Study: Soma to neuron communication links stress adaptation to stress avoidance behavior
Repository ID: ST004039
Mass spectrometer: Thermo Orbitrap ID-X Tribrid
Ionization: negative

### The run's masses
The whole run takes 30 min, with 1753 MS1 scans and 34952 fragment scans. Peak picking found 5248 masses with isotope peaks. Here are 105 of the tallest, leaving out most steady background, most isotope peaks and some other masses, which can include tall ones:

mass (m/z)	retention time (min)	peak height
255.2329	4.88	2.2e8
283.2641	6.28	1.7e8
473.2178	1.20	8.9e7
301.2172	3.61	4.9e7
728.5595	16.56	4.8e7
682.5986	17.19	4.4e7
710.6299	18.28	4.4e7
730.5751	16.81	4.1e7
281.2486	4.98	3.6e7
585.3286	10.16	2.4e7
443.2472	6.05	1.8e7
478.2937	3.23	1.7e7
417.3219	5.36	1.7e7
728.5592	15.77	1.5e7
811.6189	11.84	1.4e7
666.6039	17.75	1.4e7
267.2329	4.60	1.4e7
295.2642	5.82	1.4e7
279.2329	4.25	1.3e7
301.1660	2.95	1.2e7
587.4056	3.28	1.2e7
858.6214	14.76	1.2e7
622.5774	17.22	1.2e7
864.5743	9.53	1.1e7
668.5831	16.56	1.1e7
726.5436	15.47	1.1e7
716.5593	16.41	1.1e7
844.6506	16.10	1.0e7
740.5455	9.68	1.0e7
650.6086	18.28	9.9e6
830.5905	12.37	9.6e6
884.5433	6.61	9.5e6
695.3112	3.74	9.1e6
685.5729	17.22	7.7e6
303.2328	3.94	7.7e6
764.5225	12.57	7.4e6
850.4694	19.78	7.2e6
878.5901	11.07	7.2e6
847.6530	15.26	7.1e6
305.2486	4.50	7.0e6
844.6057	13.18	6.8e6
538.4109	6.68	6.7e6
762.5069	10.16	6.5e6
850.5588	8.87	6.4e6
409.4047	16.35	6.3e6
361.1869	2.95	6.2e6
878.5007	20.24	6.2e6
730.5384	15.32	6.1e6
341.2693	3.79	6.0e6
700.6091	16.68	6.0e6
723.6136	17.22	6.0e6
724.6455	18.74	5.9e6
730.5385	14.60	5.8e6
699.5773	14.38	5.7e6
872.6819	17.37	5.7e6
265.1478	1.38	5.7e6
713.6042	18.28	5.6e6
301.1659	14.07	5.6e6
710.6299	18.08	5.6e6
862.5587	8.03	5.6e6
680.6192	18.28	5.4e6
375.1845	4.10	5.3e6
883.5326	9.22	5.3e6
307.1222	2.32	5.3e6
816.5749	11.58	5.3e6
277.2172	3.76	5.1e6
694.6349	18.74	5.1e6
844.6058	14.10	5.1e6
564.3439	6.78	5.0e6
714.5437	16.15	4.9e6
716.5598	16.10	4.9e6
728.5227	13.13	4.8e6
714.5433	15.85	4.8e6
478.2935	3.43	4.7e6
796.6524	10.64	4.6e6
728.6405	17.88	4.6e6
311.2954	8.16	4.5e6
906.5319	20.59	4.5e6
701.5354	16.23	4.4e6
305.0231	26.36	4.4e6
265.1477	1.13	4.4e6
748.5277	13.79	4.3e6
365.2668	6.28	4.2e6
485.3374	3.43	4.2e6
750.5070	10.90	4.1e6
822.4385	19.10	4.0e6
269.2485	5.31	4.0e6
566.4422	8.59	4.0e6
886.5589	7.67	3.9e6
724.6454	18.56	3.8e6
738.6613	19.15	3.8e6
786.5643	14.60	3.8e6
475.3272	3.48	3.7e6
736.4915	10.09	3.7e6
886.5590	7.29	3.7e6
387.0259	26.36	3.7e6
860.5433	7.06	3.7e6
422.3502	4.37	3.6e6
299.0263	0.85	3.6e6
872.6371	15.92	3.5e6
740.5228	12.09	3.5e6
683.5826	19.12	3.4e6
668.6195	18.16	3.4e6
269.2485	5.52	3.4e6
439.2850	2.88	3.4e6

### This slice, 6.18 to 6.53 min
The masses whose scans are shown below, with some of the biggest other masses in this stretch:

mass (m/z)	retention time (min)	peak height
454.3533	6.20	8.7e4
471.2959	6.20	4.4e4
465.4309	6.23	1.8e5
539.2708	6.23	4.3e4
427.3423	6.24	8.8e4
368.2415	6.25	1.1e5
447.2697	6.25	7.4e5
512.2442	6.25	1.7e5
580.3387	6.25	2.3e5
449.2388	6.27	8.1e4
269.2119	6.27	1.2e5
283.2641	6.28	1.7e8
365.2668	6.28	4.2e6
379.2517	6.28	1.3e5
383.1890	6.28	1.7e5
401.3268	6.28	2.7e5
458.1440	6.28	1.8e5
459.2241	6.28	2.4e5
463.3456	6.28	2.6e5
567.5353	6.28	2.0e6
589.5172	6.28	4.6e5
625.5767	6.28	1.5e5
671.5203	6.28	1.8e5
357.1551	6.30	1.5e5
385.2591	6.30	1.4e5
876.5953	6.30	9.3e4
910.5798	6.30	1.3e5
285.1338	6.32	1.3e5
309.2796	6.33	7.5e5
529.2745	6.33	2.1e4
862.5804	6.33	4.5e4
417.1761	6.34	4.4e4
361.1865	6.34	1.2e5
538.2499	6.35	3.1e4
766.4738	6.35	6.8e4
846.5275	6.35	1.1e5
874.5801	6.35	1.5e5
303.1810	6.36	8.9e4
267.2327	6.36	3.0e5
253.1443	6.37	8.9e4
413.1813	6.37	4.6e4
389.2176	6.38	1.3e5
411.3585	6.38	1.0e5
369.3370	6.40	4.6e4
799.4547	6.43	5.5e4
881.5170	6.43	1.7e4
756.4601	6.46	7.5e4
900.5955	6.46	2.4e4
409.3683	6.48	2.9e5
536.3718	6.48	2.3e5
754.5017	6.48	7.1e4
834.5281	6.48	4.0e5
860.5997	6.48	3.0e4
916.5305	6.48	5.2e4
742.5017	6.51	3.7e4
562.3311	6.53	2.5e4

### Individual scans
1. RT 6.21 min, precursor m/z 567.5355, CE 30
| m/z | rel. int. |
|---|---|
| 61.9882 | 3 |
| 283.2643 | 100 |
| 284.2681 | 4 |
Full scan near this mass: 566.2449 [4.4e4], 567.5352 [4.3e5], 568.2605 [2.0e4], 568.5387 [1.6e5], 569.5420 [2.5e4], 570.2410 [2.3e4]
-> Ion formula C36H71O4-; adduct and structure open. (p = 1.00).
Assigned peaks:
m/z 283.2643 C18H35O2-

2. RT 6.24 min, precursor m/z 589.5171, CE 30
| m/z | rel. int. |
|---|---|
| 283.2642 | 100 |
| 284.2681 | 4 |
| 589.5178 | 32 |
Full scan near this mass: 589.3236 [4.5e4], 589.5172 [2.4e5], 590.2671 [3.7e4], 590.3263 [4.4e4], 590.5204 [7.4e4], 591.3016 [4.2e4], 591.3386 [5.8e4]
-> Ion formula C36H70NaO4-; adduct and structure open. Another ion of the same compound would help confirm this. (p = 0.98).
Assigned peaks:
m/z 283.2642 C18H35O2-
m/z 589.5178 C36H70NaO4- precursor

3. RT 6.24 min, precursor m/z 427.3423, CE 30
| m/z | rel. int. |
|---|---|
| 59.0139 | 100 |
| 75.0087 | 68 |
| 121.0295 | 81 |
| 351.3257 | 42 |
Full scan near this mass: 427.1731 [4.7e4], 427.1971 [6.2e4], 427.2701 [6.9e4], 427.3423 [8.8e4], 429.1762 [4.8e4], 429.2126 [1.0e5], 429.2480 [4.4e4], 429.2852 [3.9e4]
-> Ion formula C25H47O5-; adduct and structure open. Another ion of the same compound would help confirm this. (p = 0.96).
Assigned peaks:
m/z 59.0139 C2H3O2-
m/z 75.0087 C2H3O3-
m/z 121.0295 C7H5O2-
m/z 351.3257 C23H43O2- loss of C2H4O3

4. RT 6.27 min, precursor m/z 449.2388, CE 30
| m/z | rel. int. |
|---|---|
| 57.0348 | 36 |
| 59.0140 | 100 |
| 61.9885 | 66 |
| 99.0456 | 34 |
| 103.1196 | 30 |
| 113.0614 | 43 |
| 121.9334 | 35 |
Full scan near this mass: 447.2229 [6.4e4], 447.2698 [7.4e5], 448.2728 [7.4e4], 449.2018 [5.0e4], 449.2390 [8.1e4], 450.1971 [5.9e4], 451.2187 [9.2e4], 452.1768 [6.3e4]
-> Ion formula C21H37O10-; adduct and structure open. Another ion of the same compound would help confirm this. (p = 0.96).
Assigned peaks:
m/z 57.0348 C3H5O-
m/z 59.0140 C2H3O2-
m/z 99.0456 C5H7O2-
m/z 113.0614 C6H9O2-

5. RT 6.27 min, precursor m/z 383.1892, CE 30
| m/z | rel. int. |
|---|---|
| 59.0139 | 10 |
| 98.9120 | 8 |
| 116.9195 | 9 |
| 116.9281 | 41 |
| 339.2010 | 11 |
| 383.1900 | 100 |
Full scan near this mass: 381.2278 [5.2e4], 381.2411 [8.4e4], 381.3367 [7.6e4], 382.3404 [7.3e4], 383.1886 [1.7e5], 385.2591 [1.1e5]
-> Mass differences fit CO2 to 339.2010.

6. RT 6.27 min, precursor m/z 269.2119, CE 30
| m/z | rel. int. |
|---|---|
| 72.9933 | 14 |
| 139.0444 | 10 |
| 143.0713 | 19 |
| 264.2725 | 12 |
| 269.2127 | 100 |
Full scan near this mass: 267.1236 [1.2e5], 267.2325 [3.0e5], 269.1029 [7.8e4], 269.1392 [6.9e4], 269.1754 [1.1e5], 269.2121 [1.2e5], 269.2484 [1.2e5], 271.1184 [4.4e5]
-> Ion formula C16H29O3-; adduct and structure open. (p = 0.94).
Assigned peaks:
m/z 72.9933 C2HO3-
m/z 143.0713 C7H11O3-
m/z 269.2127 C16H29O3- precursor

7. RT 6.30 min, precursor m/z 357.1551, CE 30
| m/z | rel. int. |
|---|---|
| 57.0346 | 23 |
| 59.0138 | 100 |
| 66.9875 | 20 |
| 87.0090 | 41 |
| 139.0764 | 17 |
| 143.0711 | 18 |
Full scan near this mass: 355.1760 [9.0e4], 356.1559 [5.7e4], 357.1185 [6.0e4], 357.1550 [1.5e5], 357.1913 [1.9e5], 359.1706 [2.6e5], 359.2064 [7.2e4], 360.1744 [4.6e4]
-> Ion formula C17H25O8-; adduct and structure open. (p = 0.96).
Assigned peaks:
m/z 57.0346 C3H5O-
m/z 59.0138 C2H3O2-
m/z 87.0090 C3H3O3-
m/z 139.0764 C8H11O2-
m/z 143.0711 C7H11O3-

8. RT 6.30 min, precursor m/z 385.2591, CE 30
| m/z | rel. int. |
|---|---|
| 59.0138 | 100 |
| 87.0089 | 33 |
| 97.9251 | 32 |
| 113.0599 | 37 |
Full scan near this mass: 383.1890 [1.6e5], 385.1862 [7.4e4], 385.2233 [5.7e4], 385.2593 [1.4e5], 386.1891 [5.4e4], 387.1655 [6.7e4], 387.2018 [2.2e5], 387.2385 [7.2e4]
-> Ion formula C21H37O6-; adduct and structure open. (p = 0.99).
Assigned peaks:
m/z 59.0138 C2H3O2-
m/z 87.0089 C3H3O3-
m/z 113.0599 C6H9O2-

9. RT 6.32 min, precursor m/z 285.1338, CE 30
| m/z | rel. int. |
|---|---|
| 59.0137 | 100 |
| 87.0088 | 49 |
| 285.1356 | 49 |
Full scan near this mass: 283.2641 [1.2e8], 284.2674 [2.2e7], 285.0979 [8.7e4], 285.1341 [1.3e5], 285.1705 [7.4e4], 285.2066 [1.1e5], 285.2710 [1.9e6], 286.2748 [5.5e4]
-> Ion formula C14H21O6-; adduct and structure open. (p = 0.98).
Assigned peaks:
m/z 59.0137 C2H3O2-
m/z 87.0088 C3H3O3-
m/z 285.1356 C14H21O6- precursor

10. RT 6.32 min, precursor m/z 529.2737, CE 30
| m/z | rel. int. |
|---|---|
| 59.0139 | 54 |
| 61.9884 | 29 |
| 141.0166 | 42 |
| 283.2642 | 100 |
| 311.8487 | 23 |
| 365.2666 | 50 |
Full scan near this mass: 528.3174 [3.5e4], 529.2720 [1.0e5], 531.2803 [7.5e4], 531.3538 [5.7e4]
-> Formula only (level 4): ion C27H35F2N6O3-; adduct uncertain.
Assigned peaks:
m/z 59.0139 C2H3O2-

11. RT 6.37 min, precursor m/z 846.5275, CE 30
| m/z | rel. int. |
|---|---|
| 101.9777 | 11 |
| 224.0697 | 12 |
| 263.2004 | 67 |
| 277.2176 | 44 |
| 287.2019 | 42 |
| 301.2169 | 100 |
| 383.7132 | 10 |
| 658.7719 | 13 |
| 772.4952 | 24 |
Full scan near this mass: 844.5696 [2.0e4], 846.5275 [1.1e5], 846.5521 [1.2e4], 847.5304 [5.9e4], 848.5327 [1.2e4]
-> Fragments are those of a phosphatidylcholine. Mass fits PC 37:8, C45H74NO8P, as [M+CH3COO]-.
Assigned peaks:
m/z 224.0697 C7H15NO5P-
m/z 277.2176 C18H29O2-
m/z 287.2019 C19H27O2-
m/z 301.2169 C20H29O2-

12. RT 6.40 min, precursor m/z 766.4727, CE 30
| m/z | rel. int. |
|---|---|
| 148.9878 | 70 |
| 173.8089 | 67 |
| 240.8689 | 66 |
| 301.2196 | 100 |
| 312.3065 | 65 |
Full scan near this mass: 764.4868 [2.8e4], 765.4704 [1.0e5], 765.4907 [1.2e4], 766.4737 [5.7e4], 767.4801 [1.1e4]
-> Ion formula probably C42H70O10P-. The selected precursor is its M+1 isotope peak.

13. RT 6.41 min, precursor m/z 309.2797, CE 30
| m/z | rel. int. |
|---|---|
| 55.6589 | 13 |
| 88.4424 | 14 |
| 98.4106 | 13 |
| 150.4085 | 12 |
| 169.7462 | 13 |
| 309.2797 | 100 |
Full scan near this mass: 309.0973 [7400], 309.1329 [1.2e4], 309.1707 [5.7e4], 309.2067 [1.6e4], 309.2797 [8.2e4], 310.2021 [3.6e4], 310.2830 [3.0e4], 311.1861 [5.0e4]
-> Ion formula probably C20H37O2-. A better scan would help confirm this. The spectrum may be mixed.

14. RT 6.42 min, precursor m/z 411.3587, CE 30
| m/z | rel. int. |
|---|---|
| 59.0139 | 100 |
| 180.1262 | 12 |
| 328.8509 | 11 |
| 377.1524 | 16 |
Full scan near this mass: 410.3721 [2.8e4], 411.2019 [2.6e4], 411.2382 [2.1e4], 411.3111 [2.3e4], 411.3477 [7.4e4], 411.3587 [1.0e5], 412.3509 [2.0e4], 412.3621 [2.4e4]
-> Ion formula probably C24H47N2O3-. A better scan would help confirm this. (p = 0.83) The spectrum may be mixed.
Assigned peaks:
m/z 59.0139 C2H3O2-
m/z 180.1262 C10H16N2O-•

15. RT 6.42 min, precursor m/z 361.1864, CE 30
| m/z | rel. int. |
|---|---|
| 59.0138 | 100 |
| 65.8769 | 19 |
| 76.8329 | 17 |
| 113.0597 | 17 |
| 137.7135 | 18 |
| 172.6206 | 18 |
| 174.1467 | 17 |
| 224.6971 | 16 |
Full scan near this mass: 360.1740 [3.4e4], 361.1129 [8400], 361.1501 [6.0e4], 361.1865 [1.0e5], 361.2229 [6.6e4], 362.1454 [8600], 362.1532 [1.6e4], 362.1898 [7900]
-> Ion formula C17H29O8-; adduct and structure open. The spectrum may be mixed.

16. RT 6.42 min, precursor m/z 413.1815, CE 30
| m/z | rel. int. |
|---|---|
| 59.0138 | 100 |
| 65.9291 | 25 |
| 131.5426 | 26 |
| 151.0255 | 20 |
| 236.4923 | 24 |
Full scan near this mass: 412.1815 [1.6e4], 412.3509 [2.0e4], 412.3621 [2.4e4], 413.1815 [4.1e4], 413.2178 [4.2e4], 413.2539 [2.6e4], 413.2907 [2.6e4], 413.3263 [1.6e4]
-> Ion formula probably C20H29O9-. (p = 0.74) The spectrum may be mixed.
Assigned peaks:
m/z 59.0138 C2H3O2-
m/z 151.0255 C4H7O6-

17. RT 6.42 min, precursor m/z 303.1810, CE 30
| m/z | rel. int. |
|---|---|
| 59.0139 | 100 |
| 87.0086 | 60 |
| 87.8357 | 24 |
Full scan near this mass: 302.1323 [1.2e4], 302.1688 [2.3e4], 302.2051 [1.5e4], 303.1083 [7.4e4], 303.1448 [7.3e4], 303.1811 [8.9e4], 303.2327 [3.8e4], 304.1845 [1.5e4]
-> Ion formula probably C15H27O6-. (p = 0.60) The spectrum may be mixed.
Assigned peaks:
m/z 59.0139 C2H3O2-
m/z 87.0086 C3H3O3-

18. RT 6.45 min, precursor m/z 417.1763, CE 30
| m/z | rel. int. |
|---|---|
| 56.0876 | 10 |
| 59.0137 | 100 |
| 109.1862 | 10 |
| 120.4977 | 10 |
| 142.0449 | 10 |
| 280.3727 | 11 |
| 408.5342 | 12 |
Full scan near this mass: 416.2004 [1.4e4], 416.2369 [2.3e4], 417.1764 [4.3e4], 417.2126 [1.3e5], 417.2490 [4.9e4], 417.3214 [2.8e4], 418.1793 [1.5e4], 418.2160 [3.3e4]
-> Ion formula probably C19H29O10-. (p = 0.62) The spectrum may be mixed.
Assigned peaks:
m/z 59.0137 C2H3O2-

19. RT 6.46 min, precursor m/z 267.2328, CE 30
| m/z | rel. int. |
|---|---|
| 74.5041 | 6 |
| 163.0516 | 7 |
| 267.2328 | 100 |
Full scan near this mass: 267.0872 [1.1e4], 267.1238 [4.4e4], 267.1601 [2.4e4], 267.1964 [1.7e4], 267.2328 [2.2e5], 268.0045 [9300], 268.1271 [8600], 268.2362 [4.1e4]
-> Ion formula C17H31O2-; adduct and structure open. A better scan would help confirm this.

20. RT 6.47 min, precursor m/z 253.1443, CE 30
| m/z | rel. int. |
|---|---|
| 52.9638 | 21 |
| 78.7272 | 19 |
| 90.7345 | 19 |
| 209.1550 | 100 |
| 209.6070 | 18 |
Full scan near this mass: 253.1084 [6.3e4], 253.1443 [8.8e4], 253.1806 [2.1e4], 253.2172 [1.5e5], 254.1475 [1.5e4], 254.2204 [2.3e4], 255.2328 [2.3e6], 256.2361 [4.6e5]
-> Likely formula C14H22O4 ([M-H]-, ion C14H21O4-). A better scan would help confirm this. (p = 0.71) The spectrum may be mixed.
Assigned peaks:
m/z 209.1550 C13H21O2- loss of CO2
Possible structures for C14H22O4 [M-H]- (probability):
C=C1C(=O)OC(CCCCCCCC)C1C(=O)O: 0.23
4-methyl-2-octyl-5-oxo-2H-furan-3-carboxylic acid, CCCCCCCCC1OC(=O)C(C)=C1C(=O)O: 0.04
other: 0.73

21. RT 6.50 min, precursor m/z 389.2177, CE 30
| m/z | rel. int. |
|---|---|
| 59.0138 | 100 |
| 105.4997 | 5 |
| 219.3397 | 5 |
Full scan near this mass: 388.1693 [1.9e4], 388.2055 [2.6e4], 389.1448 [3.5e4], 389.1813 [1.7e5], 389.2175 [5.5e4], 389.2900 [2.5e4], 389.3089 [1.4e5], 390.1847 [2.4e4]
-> Ion formula C19H33O8-; adduct and structure open. A better scan would help confirm this. (p = 0.93) The spectrum may be mixed.
Assigned peaks:
m/z 59.0138 C2H3O2-

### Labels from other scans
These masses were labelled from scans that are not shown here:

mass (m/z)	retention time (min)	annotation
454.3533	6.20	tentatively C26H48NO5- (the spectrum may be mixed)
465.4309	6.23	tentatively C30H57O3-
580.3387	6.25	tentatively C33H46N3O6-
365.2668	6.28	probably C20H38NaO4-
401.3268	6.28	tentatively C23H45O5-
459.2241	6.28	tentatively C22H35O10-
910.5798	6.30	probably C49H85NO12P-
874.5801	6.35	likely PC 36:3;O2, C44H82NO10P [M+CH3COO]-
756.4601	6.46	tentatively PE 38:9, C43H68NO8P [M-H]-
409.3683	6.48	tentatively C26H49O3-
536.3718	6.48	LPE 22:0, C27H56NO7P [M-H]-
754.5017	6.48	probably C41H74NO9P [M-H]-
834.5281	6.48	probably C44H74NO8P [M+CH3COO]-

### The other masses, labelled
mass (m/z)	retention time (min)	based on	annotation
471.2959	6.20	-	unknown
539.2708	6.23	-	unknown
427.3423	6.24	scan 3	probably C25H47O5-
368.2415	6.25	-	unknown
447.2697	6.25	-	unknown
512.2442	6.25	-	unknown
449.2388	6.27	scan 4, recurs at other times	probably C21H37O10- (perhaps background, or a peak's tail)
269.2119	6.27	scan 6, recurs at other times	C16H29O3- (perhaps background, or a peak's tail)
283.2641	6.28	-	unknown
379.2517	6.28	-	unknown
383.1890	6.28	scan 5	unknown
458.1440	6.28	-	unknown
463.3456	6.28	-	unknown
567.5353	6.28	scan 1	C36H71O4-
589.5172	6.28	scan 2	probably C36H70NaO4-
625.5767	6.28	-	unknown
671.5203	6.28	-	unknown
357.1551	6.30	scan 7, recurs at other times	C17H25O8- (perhaps background, or a peak's tail)
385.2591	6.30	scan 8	C21H37O6-
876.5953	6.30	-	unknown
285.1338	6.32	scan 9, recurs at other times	C14H21O6- (perhaps background, or a peak's tail)
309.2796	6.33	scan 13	tentatively C20H37O2- (the spectrum may be mixed)
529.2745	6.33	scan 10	C27H35F2N6O3-
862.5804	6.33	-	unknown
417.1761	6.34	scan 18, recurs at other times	tentatively C19H29O10- (the spectrum may be mixed) (perhaps background, or a peak's tail)
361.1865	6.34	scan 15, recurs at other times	probably C17H29O8- (the spectrum may be mixed) (perhaps background, or a peak's tail)
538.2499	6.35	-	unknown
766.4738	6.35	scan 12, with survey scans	probably an isotope peak of 765.4705
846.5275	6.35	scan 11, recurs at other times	PC 37:8, C45H74NO8P [M+CH3COO]- (perhaps background, or a peak's tail)
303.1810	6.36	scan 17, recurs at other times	tentatively C15H27O6- (the spectrum may be mixed) (perhaps background, or a peak's tail)
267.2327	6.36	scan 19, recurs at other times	probably C17H31O2- (perhaps background, or a peak's tail)
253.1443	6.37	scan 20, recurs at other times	probably C14H22O4 [M-H]- (the spectrum may be mixed) (perhaps background, or a peak's tail)
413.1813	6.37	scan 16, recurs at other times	tentatively C20H29O9- (the spectrum may be mixed) (perhaps background, or a peak's tail)
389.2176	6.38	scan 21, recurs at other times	probably C19H33O8- (the spectrum may be mixed) (perhaps background, or a peak's tail)
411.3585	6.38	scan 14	tentatively C24H47N2O3- (the spectrum may be mixed)
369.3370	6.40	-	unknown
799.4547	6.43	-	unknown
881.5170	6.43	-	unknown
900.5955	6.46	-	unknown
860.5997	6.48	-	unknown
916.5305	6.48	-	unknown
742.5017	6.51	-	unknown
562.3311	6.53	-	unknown